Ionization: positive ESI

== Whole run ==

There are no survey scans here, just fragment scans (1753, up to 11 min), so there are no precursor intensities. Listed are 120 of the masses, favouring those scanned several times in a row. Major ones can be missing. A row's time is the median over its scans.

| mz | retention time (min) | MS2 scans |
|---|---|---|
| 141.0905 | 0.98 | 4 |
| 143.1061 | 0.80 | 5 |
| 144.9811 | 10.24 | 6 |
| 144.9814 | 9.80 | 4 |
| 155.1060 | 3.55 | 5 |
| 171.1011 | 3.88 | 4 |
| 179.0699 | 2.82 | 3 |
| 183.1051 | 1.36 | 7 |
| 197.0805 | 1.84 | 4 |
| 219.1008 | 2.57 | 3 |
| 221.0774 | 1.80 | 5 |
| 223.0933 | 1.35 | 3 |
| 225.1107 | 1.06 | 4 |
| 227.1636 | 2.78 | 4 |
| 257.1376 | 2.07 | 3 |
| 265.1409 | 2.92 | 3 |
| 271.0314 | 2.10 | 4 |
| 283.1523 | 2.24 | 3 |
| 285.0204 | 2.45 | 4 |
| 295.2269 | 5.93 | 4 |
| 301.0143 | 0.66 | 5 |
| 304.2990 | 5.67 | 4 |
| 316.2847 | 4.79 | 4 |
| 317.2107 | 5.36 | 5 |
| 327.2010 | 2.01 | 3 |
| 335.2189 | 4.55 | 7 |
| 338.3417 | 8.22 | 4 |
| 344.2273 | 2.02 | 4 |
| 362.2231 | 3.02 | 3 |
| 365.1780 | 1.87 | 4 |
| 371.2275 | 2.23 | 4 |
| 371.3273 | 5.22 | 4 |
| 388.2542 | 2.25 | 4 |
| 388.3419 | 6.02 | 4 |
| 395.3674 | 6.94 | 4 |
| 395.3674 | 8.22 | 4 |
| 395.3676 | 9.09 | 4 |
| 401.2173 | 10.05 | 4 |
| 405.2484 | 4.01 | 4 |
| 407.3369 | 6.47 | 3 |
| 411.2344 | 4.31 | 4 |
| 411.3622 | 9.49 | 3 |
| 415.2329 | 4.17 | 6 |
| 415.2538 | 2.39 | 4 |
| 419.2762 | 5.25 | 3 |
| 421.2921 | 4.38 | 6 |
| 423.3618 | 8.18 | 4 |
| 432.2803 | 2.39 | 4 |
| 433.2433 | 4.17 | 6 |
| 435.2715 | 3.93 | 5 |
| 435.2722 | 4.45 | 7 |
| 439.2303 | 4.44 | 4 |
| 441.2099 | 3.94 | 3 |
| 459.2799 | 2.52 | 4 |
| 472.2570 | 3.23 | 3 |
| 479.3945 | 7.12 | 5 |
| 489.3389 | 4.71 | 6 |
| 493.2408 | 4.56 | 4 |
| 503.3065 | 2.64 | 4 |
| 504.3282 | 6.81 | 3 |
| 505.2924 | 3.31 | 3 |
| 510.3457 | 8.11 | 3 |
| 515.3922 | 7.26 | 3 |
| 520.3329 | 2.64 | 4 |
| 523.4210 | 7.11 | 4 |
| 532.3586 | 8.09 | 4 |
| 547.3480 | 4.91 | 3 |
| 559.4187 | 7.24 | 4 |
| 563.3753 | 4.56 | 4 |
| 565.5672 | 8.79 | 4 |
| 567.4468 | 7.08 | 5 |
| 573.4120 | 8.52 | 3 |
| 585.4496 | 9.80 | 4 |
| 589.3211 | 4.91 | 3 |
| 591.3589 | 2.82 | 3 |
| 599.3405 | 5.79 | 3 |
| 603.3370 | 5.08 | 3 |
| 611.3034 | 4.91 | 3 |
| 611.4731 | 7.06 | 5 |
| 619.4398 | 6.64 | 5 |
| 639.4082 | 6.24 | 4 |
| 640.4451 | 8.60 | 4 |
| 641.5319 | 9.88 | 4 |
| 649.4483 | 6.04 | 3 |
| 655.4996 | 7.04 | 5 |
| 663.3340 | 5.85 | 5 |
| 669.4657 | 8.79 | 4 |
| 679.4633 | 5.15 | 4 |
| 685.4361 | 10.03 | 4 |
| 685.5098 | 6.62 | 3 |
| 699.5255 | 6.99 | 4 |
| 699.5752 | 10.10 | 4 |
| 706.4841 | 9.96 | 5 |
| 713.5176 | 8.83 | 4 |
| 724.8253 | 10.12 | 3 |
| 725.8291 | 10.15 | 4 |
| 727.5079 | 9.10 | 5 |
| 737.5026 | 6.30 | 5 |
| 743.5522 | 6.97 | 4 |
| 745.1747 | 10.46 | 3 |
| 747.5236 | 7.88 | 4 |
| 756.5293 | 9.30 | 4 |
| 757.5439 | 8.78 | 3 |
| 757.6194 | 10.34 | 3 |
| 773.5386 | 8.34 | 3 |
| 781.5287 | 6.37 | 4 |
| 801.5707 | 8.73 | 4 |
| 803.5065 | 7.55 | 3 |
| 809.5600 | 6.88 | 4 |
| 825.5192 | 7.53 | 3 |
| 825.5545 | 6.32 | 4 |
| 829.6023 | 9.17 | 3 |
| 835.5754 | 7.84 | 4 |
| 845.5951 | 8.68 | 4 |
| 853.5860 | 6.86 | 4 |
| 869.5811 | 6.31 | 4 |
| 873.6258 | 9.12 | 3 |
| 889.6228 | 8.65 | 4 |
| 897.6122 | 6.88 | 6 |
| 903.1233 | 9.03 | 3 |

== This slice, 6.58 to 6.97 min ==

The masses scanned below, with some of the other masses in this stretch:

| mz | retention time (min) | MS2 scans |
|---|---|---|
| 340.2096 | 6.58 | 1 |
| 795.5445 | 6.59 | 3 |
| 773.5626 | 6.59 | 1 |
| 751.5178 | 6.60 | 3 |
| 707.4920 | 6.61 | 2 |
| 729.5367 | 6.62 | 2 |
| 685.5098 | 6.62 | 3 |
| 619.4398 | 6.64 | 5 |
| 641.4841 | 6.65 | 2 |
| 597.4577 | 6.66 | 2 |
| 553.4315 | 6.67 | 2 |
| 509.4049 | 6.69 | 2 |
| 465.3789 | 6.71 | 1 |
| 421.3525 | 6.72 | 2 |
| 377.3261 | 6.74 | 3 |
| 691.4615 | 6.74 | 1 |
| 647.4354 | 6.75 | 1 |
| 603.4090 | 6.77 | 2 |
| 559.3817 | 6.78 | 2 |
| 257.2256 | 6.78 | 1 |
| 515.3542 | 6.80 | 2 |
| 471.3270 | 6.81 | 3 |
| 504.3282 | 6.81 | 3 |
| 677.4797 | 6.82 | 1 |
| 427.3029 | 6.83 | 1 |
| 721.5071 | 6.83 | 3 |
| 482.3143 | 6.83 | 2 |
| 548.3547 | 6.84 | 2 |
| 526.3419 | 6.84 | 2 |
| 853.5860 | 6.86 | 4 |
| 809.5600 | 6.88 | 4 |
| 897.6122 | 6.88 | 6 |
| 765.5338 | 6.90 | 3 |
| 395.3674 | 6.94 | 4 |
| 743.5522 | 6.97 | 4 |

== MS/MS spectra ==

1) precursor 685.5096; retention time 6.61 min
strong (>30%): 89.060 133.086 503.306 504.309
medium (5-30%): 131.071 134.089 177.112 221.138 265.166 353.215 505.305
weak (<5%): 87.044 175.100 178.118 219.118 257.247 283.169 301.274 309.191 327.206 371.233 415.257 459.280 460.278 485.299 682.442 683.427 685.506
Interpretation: C35H73O12+; most likely C35H72O12 as [M+H]+. No structure assigned. Confidence 0.85. Class: Organooxygen compounds.
Assigned peaks:
  685.506 C35H73O12+ (precursor)
  503.306 C22H47O12+
  459.280 C20H43O11+
  353.215 C16H33O8+
  221.138 C10H21O5+
  177.112 C8H17O4+
  133.086 C6H13O3+
  131.071 C6H11O3+
  89.060 C4H9O2+
Ranked candidates for C35H72O12 [M+H]+:
  CCCCCCCCCCCCCOCCOCCOCCOCCOCCOCCOCCOCCOCCOCCOCCO 0.13
  CCCCCCCCCCCC(C)OCCOCCOCCOCCOCCOCCOCCOCCOCCOCCOCCO (in silico) 0.08
  not listed 0.79

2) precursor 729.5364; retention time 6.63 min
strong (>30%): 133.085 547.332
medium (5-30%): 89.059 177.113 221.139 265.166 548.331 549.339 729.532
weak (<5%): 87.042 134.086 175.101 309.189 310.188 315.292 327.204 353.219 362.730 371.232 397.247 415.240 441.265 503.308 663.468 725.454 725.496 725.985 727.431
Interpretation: C37H77O13+; most likely C37H76O13 as [M+H]+. No structure assigned. A better scan would help confirm this. Confidence 0.75.
Assigned peaks:
  729.532 C37H77O13+ (precursor)
  547.332 C24H51O13+
  309.189 C14H29O7+
  133.085 C6H13O3+
  89.059 C4H9O2+
Ranked candidates for C37H76O13 [M+H]+:
  CCCCCCCCCCCCCOCCOCCOCCOCCOCCOCCOCCOCCOCCOCCOCCOCCO 0.31
  not listed 0.69

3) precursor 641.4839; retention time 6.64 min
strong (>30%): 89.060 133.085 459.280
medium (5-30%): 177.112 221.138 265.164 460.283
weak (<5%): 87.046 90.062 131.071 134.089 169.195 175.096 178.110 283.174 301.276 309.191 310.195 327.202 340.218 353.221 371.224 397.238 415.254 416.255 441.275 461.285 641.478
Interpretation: C33H69O11+; most likely C33H68O11 as [M+H]+. No structure assigned. Confidence 0.94.
Assigned peaks:
  641.478 C33H69O11+ (precursor)
  459.280 C20H43O11+
  265.164 C12H25O6+
  221.138 C10H21O5+
  177.112 C8H17O4+
  133.085 C6H13O3+
  89.060 C4H9O2+
Ranked candidates for C33H68O11 [M+H]+:
  CCCCCCCCCCCC(C)OCCOCCOCCOCCOCCOCCOCCOCCOCCOCCO 0.24
  C13-Alcohol-10-ethoxylate, CCCCCCCCCCCCCOCCOCCOCCOCCOCCOCCOCCOCCOCCOCCO 0.04
  not listed 0.72

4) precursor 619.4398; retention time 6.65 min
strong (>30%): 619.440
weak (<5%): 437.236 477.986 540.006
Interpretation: Composition C31H64NaO10+; not identified further. Another ion of the same compound would help confirm this.

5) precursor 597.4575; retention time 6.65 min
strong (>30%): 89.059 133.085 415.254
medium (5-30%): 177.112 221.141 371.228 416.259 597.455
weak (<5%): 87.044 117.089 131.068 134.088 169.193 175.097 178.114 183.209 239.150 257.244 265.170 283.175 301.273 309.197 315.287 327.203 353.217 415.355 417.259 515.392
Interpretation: C31H65O10+; most likely C31H64O10 as [M+H]+. No structure assigned. Confidence 0.80.
Assigned peaks:
  597.455 C31H65O10+ (precursor)
  415.254 C18H39O10+
  371.228 C16H35O9+
  177.112 C8H17O4+
  133.085 C6H13O3+
  89.059 C4H9O2+
Ranked candidates for C31H64O10 [M+H]+:
  CCCCCCCCCCCCCOCCOCCOCCOCCOCCOCCOCCOCCOCCO 0.35
  CCCCCCCCCCC(C)COCCOCCOCCOCCOCCOCCOCCOCCOCCO 0.04
  CC(C)CCCCCCCCCCOCCOCCOCCOCCOCCOCCOCCOCCOCCO 0.04
  CCCCCCCC(CCCCC)OCCOCCOCCOCCOCCOCCOCCOCCOCCO 0.03
  not listed 0.54

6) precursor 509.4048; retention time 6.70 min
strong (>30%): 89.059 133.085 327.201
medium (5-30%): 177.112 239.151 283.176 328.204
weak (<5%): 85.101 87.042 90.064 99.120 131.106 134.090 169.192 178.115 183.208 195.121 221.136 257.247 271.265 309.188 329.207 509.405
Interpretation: C27H57O8+; most likely C27H56O8 as [M+H]+. No structure assigned. Confidence 0.88.
Assigned peaks:
  509.405 C27H57O8+ (precursor)
  327.201 C14H31O8+
Ranked candidates for C27H56O8 [M+H]+:
  CCCCCCCCCCCCCOCCOCCOCCOCCOCCOCCOCCO 0.27
  CC(C)CCCCCCCCCCOCCOCCOCCOCCOCCOCCOCCO 0.11
  not listed 0.62

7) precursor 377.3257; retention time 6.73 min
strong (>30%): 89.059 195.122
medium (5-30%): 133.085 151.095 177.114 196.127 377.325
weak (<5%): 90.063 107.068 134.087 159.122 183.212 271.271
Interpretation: Tentatively 2-[2-[2-(2-tridecoxyethoxy)ethoxy]ethoxy]ethanol, CCCCCCCCCCCCCOCCOCCOCCOCCO or a related isomer (C21H44O5, [M+H]+). Confidence 0.55. Class: Organooxygen compounds.
Assigned peaks:
  377.325 C21H45O5+ (precursor)
  195.122 C8H19O5+
  151.095 C6H15O4+

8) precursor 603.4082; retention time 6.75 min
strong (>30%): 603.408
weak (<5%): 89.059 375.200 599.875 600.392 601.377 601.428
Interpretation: Tentative composition C30H60NaO10+. Another ion of the same compound would help confirm this.

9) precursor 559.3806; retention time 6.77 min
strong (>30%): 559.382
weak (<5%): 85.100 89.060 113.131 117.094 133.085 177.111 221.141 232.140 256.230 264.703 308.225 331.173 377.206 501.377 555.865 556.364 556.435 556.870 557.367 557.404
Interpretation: Tentative composition C28H56NaO9+. A better scan would help confirm this.

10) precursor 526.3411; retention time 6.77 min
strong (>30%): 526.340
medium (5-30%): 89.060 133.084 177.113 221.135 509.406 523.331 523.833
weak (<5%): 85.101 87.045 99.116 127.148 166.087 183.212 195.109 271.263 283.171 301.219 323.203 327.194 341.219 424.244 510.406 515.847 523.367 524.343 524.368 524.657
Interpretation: Small ions: 127.148 C9H19+, 99.116 C7H15+, 89.060 C4H9O2+, 85.101 C6H13+. Often a marker: 89.060 (polyethylene glycol unit); isomers are possible. No formula scored well. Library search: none.

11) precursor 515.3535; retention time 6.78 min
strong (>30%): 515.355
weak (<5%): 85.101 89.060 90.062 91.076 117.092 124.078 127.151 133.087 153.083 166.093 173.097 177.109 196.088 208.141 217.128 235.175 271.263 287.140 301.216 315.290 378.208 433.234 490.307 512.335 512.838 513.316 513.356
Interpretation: Tentative composition C26H52NaO8+. A better scan would help confirm this.

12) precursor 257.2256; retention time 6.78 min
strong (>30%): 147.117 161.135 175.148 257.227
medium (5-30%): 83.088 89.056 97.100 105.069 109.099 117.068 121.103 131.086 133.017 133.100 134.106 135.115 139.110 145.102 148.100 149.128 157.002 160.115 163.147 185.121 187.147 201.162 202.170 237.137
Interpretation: Mass differences fit C4H8 to 201.162. Small ions: 163.147 C12H19+, 147.117 C11H15+, 133.100 C10H13+, 105.069 C8H9+, 97.100 C7H13+. No formula scored well. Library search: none.

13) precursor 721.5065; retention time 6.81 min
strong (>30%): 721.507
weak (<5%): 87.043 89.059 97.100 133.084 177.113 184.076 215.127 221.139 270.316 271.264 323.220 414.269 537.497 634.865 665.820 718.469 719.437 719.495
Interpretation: Small ions: 97.100 C7H13+, 89.059 C4H9O2+. Often a marker: 89.059 (polyethylene glycol unit); isomers are possible. No formula scored well. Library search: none.

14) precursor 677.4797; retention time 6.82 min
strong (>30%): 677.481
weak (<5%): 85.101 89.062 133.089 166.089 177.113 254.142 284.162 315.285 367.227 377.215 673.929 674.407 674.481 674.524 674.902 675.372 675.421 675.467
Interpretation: Tentative composition C34H70NaO11+. Another ion of the same compound would help confirm this.

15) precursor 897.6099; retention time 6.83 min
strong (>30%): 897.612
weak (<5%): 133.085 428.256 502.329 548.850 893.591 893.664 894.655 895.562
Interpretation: Tentative composition C44H90NaO16+. Another ion of the same compound would help confirm this.

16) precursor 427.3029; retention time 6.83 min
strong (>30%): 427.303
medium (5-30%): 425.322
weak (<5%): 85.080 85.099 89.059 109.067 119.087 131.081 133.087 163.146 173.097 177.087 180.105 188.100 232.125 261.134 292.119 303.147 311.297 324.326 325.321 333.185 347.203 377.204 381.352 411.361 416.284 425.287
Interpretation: Tentative composition C22H44NaO6+. Another ion of the same compound would help confirm this.

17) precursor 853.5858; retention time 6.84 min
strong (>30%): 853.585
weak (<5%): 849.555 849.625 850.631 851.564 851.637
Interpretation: Tentative composition C42H86NaO15+. Another ion of the same compound would help confirm this.

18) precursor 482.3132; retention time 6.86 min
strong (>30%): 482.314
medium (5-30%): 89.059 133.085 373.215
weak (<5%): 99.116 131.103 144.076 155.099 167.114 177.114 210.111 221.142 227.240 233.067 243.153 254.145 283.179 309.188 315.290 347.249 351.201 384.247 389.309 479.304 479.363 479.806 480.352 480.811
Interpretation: Small ions: 144.076 C5H10N3O2+, 99.116 C7H15+, 89.059 C4H9O2+. Often a marker: 89.059 (polyethylene glycol unit); isomers are possible. No formula scored well. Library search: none.

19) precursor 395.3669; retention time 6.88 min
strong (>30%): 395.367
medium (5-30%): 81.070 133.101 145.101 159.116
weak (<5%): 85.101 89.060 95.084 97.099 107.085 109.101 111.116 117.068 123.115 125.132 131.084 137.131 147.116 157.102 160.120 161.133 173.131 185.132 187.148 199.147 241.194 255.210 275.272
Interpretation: Tentative composition C29H47+. Confidence 0.88.
Assigned peaks:
  395.367 C29H47+ (precursor)
  275.272 C20H35+
  255.210 C19H27+
  241.194 C18H25+
  199.147 C15H19+
  187.148 C14H19+
  185.132 C14H17+
  161.133 C12H17+
  159.116 C12H15+
  147.116 C11H15+
  145.101 C11H13+
  137.131 C10H17+
  133.101 C10H13+
  125.132 C9H17+
  111.116 C8H15+
  109.101 C8H13+
  107.085 C8H11+
  85.101 C6H13+
  81.070 C6H9+
Ranked candidates:
  Ikshusterol, CCC(CCC(C)C1CCC2C3C(O)C=C4CC(O)CCC4(C)C3CCC12C)C(C)C as [M+H-2H2O]+ 0.19
  Stigmast-4-ene-3,6-diol, CCC(CCC(C)C1CCC2C3CC(O)C4=CC(O)CCC4(C)C3CCC12C)C(C)C as [M+H-2H2O]+ 0.04
  CCC(CCC(C)C1CCC2C3C=CC4=CC=CCC4(C)C3CCC12C)C(C)C as [M+H]+ 0.04
  not listed 0.73

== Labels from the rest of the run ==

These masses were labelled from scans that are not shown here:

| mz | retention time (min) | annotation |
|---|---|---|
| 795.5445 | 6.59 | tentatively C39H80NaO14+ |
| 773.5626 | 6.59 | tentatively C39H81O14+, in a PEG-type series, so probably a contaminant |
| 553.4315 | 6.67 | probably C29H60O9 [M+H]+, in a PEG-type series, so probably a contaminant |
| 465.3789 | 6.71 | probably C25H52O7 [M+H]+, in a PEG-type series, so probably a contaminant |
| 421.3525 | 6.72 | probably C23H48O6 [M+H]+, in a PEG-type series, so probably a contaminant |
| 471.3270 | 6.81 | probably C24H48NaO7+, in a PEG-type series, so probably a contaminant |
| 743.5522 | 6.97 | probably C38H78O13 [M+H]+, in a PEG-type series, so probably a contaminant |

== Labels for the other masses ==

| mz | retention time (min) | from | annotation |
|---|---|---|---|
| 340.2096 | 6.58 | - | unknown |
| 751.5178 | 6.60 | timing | probably [M+Na]+ of the molecule that gives 729.5367 (C37H76O13), in a PEG-type series, so probably a contaminant |
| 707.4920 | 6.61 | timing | probably [M+Na]+ of the molecule that gives 685.5098 (C35H72O12), in a PEG-type series, so probably a contaminant |
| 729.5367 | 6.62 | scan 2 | probably C37H76O13 [M+H]+, in a PEG-type series, so probably a contaminant |
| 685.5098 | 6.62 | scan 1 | probably C35H72O12 [M+H]+, in a PEG-type series, so probably a contaminant |
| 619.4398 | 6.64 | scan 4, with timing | probably [M+Na]+ of the molecule that gives 597.4577 (C31H64O10), in a PEG-type series, so probably a contaminant |
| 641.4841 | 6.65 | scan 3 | probably C33H68O11 [M+H]+, in a PEG-type series, so probably a contaminant |
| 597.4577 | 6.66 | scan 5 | probably C31H64O10 [M+H]+, in a PEG-type series, so probably a contaminant |
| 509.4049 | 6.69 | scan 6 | probably C27H56O8 [M+H]+, in a PEG-type series, so probably a contaminant |
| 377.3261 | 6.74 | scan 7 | tentatively 2-[2-[2-(2-tridecoxyethoxy)ethoxy]ethoxy]ethanol or an isomer, C21H44O5 [M+H]+, usually a lab contaminant |
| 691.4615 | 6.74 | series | likely an ethoxylated polymer, one of a series with steps of C2H4O |
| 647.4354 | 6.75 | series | likely an ethoxylated polymer, one of a series with steps of C2H4O |
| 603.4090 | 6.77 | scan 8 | tentatively C30H60NaO10+, in a PEG-type series, so probably a contaminant |
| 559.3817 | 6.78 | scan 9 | tentatively C28H56NaO9+, in a PEG-type series, so probably a contaminant |
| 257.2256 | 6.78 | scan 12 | unknown |
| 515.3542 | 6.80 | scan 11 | tentatively C26H52NaO8+, in a PEG-type series, so probably a contaminant |
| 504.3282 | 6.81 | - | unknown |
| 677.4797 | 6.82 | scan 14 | tentatively C34H70NaO11+ |
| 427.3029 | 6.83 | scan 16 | tentatively C22H44NaO6+ |
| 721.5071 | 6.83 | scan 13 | unknown |
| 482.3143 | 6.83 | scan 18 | unknown |
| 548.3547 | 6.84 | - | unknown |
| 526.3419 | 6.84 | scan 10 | unknown |
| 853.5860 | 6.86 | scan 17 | tentatively C42H86NaO15+ |
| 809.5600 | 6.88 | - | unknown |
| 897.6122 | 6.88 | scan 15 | tentatively C44H90NaO16+ |
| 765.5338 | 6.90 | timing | probably [M+Na]+ of the molecule that gives 743.5522 (C38H78O13), in a PEG-type series, so probably a contaminant |
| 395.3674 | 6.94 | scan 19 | tentatively C29H47+ |

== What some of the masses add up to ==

- At 6.62 min, 2 masses probably come from one molecule, C37H76O13, in a PEG-type series, so probably a contaminant: 729.5367 [M+H]+ and 751.5178 [M+Na]+.
- At 6.62 min, 2 masses probably come from one molecule, C35H72O12, in a PEG-type series, so probably a contaminant: 685.5098 [M+H]+ and 707.4920 [M+Na]+.
- At 6.66 min, 2 masses probably come from one molecule, C31H64O10, in a PEG-type series, so probably a contaminant: 597.4577 [M+H]+ and 619.4398 [M+Na]+.
- At 6.97 min, 2 masses probably come from one molecule, C38H78O13, in a PEG-type series, so probably a contaminant: 743.5522 [M+H]+ and 765.5338 [M+Na]+.